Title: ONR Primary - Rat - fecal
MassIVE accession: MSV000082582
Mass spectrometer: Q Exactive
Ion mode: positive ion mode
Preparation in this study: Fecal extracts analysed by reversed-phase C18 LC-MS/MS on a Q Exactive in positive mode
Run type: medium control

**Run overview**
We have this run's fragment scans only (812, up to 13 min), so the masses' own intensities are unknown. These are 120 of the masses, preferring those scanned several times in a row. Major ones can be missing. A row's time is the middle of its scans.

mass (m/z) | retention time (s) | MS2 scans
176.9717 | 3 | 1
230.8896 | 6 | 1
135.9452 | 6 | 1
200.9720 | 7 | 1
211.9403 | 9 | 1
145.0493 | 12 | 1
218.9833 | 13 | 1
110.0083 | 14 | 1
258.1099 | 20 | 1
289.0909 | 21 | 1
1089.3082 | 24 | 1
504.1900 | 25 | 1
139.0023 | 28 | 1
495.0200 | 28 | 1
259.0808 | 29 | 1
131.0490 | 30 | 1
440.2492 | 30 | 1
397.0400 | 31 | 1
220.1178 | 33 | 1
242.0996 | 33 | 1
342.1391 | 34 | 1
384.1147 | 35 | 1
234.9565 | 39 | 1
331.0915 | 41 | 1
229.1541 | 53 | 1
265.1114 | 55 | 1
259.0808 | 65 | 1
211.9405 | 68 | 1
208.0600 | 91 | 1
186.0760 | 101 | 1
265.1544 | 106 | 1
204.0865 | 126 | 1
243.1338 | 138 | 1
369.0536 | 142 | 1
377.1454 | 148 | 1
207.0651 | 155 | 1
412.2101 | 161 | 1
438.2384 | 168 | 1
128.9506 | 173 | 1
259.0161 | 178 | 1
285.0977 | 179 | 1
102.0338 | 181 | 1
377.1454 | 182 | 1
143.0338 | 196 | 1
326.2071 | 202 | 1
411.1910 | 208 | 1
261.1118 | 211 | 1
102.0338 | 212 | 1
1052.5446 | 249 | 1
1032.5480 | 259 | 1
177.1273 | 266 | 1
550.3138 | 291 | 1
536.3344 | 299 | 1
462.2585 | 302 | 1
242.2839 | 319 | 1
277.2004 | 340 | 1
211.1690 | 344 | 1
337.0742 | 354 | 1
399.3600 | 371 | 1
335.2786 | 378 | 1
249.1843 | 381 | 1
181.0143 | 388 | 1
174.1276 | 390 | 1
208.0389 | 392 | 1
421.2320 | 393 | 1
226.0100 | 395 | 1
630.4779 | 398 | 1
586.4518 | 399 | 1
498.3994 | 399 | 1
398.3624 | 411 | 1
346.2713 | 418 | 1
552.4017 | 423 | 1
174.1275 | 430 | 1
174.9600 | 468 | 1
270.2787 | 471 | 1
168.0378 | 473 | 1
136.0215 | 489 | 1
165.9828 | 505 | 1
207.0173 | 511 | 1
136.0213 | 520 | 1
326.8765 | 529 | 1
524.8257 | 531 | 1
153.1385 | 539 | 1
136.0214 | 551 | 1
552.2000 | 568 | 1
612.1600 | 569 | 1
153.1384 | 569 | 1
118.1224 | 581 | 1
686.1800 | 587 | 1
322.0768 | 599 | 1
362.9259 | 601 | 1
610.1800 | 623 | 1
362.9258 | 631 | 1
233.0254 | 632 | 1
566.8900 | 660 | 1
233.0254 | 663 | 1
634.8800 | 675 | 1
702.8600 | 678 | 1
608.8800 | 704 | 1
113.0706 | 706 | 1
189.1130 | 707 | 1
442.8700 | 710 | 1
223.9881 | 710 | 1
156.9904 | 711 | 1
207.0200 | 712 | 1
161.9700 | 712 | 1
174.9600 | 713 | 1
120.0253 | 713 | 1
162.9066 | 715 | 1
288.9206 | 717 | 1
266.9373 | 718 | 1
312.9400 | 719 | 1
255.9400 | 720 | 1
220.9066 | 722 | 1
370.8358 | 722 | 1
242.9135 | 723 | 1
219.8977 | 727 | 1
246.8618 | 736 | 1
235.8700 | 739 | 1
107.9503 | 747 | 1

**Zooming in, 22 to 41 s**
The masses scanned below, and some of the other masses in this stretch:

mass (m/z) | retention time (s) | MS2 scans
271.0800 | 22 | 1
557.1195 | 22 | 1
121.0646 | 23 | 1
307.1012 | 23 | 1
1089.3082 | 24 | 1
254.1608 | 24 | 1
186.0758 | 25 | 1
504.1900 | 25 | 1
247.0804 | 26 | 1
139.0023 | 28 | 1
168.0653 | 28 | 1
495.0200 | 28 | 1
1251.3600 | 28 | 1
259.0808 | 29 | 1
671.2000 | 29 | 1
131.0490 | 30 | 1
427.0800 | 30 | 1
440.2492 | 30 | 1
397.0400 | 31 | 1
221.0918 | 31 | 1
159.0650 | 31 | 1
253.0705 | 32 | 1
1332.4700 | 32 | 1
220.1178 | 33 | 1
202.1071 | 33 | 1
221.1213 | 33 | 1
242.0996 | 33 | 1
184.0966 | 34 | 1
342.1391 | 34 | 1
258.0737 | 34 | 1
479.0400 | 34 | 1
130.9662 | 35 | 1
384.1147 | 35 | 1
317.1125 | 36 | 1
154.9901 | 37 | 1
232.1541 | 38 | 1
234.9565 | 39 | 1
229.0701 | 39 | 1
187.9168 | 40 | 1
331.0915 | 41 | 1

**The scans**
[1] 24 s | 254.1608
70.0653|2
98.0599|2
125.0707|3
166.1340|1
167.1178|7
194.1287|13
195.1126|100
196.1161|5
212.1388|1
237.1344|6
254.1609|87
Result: Tentatively Verpacamide A, NC(N)=NCCCC1NC(=O)C2CCCN2C1=O or a related isomer (C11H19N5O2, [M+H]+). Likely class: Carboxylic acids and derivatives.
Annotated peaks: m/z 167.1178 C9H15N2O+; m/z 194.1287 C10H16N3O+; m/z 195.1126 C10H15N2O2+; m/z 237.1344 C11H17N4O2+; m/z 254.1609 C11H20N5O2+ precursor

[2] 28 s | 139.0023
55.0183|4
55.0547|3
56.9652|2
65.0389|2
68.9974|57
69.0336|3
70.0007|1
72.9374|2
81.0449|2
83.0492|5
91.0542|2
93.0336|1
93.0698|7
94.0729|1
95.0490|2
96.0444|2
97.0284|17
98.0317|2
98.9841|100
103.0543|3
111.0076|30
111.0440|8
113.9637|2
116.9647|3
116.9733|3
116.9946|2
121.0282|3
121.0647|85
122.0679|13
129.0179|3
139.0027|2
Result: Tentative composition C6H3O4+. Some main peaks are unassigned, so the spectrum may be mixed.

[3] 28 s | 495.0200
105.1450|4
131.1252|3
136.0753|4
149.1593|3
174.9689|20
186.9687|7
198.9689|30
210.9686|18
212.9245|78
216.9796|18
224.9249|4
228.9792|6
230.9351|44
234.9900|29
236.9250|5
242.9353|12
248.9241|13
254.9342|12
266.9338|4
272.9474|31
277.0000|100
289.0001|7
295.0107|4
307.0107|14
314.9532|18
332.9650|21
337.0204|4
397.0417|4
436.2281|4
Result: Likely inorganic or metal-containing ion.

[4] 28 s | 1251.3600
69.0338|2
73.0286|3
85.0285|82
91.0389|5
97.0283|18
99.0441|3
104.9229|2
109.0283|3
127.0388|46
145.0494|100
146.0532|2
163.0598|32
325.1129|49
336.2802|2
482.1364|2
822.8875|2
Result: Fragments with one fitting formula: 163.0598 C6H11O5+, 145.0494 C6H9O4+, 127.0388 C6H7O3+, 97.0283 C5H5O2+, 91.0389 C3H7O3+, 85.0285 C4H5O2+. No formula scored well. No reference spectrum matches.

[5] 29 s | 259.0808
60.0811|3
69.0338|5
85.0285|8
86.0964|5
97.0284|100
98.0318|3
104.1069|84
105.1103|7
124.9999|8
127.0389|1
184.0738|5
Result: Tentative composition C11H15O7+. This ion alone may not settle the call.
Annotated peaks: m/z 69.0338 C4H5O+; m/z 85.0285 C4H5O2+; m/z 97.0284 C5H5O2+

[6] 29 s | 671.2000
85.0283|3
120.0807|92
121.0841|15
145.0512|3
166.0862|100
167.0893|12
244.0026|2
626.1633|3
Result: Fragments with one fitting formula: 166.0862 C9H12NO2+, 120.0807 C8H10N+. No formula scored well. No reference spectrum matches.

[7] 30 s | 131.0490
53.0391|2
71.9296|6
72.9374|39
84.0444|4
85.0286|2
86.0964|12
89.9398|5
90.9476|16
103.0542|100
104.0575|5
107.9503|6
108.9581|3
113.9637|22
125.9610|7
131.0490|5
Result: Losses from the precursor: CO to 103.0542. Fragments with one fitting formula: 103.0542 C8H7+. No formula scored well. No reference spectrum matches.

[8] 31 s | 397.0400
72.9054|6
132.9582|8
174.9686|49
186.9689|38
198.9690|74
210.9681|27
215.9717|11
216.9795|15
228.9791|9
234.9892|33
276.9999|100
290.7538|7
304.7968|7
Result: Likely inorganic or metal-containing ion.

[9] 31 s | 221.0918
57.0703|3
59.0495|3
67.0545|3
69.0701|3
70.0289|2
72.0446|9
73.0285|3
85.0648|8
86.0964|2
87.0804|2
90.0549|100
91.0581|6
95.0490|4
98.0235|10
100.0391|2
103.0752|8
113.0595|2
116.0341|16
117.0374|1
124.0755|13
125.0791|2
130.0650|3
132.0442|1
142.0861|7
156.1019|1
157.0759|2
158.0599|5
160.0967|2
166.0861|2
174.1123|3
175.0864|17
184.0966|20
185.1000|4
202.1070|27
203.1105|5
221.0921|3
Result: Tentative composition C11H13N2O3+.
Candidates for C11H12N2O3 [M+H]+, with the chance of each: 15% Oxindolylalanine, NC(CC1C(=O)Nc2ccccc21)C(=O)O; 85% other
Annotated peaks: m/z 72.0446 C3H6NO+; m/z 85.0648 C5H9O+; m/z 90.0549 C3H8NO2+; m/z 98.0235 C4H4NO2+; m/z 116.0341 C4H6NO3+; m/z 124.0755 C7H10NO+; m/z 158.0599 C10H8NO+; m/z 175.0864 C10H11N2O+; m/z 221.0921 C11H13N2O3+ precursor

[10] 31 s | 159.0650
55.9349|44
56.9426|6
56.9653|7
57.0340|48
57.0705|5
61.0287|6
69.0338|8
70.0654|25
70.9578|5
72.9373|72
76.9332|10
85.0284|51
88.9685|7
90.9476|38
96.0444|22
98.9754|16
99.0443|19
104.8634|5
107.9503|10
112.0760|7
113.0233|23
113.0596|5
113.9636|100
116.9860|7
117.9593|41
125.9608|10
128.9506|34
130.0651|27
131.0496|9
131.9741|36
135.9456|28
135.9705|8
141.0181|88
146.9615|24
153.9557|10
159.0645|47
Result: Losses from the precursor: C2H6O to 113.0233, C2H4O2 to 99.0443. Fragments with one fitting formula: 113.0596 C6H9O2+, 113.0233 C5H5O3+, 99.0443 C5H7O2+, 96.0444 C5H6NO+, 85.0284 C4H5O2+, 69.0338 C4H5O+, 61.0287 C2H5O2+. No formula scored well. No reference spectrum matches.

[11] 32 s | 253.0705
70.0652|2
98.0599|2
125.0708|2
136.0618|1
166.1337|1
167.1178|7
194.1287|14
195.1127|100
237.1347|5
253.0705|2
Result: Tentative composition C12H13O6+. This ion alone may not settle the call. Some main peaks are unassigned, so the spectrum may be mixed.

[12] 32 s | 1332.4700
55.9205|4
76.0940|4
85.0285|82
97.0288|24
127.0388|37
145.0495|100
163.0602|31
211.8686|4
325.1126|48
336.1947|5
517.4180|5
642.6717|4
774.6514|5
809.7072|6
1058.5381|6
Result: Fragments with one fitting formula: 163.0602 C6H11O5+, 145.0495 C6H9O4+, 127.0388 C6H7O3+, 97.0288 C5H5O2+, 85.0285 C4H5O2+. No formula scored well. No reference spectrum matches.

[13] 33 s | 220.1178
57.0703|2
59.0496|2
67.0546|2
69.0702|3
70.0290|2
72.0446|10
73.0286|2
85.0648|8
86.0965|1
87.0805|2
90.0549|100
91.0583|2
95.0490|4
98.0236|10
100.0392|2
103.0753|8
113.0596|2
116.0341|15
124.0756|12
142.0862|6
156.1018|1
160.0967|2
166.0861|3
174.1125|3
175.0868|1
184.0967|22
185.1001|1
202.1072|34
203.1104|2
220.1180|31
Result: [M+H]+, C9H17NO5, CC(C)(CO)C(O)C(=O)NCCC(=O)O, pantothenic acid [level 2] A positional isomer or stereoisomer could give the same spectrum. Belongs to Organic oxygen compounds / Organooxygen compounds.
Annotated peaks: m/z 57.0703 C4H9+; m/z 59.0496 C3H7O+; m/z 67.0546 C5H7+; m/z 69.0702 C5H9+; m/z 70.0290 C3H4NO+; m/z 72.0446 C3H6NO+; m/z 73.0286 C3H5O2+; m/z 85.0648 C5H9O+; m/z 86.0965 C5H12N+; m/z 87.0805 C5H11O+; m/z 90.0549 C3H8NO2+; m/z 95.0490 C6H7O+; m/z 98.0236 C4H4NO2+; m/z 100.0392 C4H6NO2+; m/z 103.0753 C5H11O2+ (piece *C(O)C(C)(C)CO); m/z 113.0596 C6H9O2+; m/z 116.0341 C4H6NO3+ (piece *C(=O)NCCC(=O)O); m/z 124.0756 C7H10NO+; m/z 142.0862 C7H12NO2+; m/z 156.1018 C8H14NO2+; m/z 160.0967 C7H14NO3+ (piece *CNC(=O)C(O)C(C)(C)CO); m/z 166.0861 C9H12NO2+; m/z 174.1125 C8H16NO3+; m/z 184.0967 C9H14NO3+; m/z 202.1072 C9H16NO4+; m/z 220.1180 C9H18NO5+ precursor

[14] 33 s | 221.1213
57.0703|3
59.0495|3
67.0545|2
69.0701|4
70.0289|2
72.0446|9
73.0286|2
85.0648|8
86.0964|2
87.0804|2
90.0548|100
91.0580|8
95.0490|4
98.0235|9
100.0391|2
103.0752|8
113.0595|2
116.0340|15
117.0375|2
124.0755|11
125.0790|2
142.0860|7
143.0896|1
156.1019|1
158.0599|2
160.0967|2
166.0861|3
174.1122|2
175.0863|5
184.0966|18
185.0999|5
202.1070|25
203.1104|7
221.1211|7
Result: [M+H]+ of C9H17NO5, probably pantothenic acid, CC(C)(CO)C(O)C(=O)NCCC(=O)O. What was isolated is the M+1 isotope of that ion.

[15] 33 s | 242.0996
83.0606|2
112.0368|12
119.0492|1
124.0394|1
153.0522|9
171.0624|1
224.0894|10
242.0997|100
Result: Elutes with scan 13, and the two masses fit one molecule, C9H17NO5, as [M+H]+ there and [M+Na]+ here. [M+Na]+ of C9H17NO5, probably pantothenic acid, CC(C)(CO)C(O)C(=O)NCCC(=O)O.
Candidates for C9H17NO5 [M+Na]+, with the chance of each: 85% pantothenic acid, CC(C)(CO)C(O)C(=O)NCCC(=O)O; 15% other
Annotated peaks: m/z 112.0368 C3H7NNaO2+; m/z 119.0492 C8H7O+; m/z 124.0394 C6H6NO2+; m/z 153.0522 C6H10NaO3+; m/z 171.0624 C6H12NaO4+; m/z 224.0894 C9H15NNaO4+; m/z 242.0997 C9H17NNaO5+ precursor

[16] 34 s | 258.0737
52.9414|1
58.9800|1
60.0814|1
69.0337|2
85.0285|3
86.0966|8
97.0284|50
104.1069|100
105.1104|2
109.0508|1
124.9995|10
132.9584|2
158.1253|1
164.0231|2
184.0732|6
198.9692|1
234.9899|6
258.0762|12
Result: Comes out with scan 13, and the two masses fit one molecule, C9H17NO5, as [M+H]+ there and [M+K]+ here. [M+K]+ of C9H17NO5, probably pantothenic acid, CC(C)(CO)C(O)C(=O)NCCC(=O)O. This ion alone may not settle the call.
Annotated peaks: m/z 86.0966 C5H12N+; m/z 97.0284 C5H5O2+; m/z 104.1069 C5H14NO+; m/z 124.9995 C4H6KO2+; m/z 258.0762 C9H17KNO5+ precursor

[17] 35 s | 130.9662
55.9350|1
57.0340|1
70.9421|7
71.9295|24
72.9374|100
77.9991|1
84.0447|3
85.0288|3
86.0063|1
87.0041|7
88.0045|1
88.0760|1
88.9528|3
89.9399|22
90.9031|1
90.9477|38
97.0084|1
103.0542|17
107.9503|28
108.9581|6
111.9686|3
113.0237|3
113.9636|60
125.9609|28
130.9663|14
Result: Likely inorganic or metal-containing ion.

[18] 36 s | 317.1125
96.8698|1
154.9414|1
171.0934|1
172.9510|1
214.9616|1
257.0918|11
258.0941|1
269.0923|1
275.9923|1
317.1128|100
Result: Losses from the precursor: C2H4O2 to 257.0918. Tentative formulas, best first: C16H17N2O5+, score 0.30. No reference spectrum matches.

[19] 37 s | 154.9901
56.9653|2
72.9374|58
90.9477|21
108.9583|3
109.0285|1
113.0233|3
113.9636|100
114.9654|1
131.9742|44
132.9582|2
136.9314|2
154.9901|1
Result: Likely inorganic or metal-containing ion.

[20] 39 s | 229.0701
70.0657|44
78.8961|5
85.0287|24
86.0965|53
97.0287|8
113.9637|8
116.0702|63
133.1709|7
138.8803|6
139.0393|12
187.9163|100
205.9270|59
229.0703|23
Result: Fragments with one fitting formula: 139.0393 C7H7O3+, 97.0287 C5H5O2+, 85.0287 C4H5O2+. No formula scored well. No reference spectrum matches.

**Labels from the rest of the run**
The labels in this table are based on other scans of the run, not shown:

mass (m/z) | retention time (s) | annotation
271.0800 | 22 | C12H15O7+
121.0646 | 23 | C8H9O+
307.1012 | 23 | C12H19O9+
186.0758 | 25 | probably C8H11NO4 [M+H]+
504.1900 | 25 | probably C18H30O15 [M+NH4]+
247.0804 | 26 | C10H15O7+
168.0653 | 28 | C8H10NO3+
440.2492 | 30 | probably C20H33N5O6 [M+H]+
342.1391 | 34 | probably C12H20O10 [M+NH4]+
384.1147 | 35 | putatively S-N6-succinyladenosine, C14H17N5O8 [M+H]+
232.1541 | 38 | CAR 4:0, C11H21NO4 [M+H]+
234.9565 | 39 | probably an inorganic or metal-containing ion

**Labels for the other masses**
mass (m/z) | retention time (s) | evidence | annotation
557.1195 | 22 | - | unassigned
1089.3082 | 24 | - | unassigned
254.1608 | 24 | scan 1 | tentatively Verpacamide A or an isomer, C11H19N5O2 [M+H]+
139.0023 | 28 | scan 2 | tentatively C6H3O4+ (the spectrum may be mixed)
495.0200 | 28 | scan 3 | probably an inorganic or metal-containing ion
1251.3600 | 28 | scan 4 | unassigned
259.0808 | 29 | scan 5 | tentatively C11H15O7+
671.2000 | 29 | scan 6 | unassigned
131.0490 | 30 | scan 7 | unassigned
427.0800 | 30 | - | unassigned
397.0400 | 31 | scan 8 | probably an inorganic or metal-containing ion
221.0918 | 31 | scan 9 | tentatively C11H13N2O3+
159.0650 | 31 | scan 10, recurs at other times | unassigned (perhaps background, or a peak's tail)
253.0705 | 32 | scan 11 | tentatively C12H13O6+ (the spectrum may be mixed)
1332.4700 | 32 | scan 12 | unassigned
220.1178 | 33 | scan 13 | putatively pantothenic acid, C9H17NO5 [M+H]+
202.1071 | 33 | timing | probably [M+H-H2O]+ of the molecule that gives 220.1178 (putatively pantothenic acid)
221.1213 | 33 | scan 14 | perhaps an isotope peak of C9H18NO5+
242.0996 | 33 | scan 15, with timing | probably [M+Na]+ of the molecule that gives 220.1178 (putatively pantothenic acid)
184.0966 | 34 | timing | probably [M+H-2H2O]+ of the molecule that gives 220.1178 (putatively pantothenic acid)
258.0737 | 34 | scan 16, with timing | probably [M+K]+ of the molecule that gives 220.1178 (putatively pantothenic acid)
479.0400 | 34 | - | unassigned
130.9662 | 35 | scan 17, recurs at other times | probably an inorganic or metal-containing ion (perhaps background, or a peak's tail)
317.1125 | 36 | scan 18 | unassigned
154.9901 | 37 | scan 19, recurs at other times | probably an inorganic or metal-containing ion (perhaps background, or a peak's tail)
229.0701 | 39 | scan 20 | unassigned
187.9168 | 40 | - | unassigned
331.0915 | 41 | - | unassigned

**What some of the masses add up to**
- At 33 s, 5 masses probably come from one molecule, putatively pantothenic acid (C9H17NO5): 220.1178 [M+H]+, 242.0996 [M+Na]+, 258.0737 [M+K]+, 202.1071 [M+H-H2O]+ and 184.0966 [M+H-2H2O]+.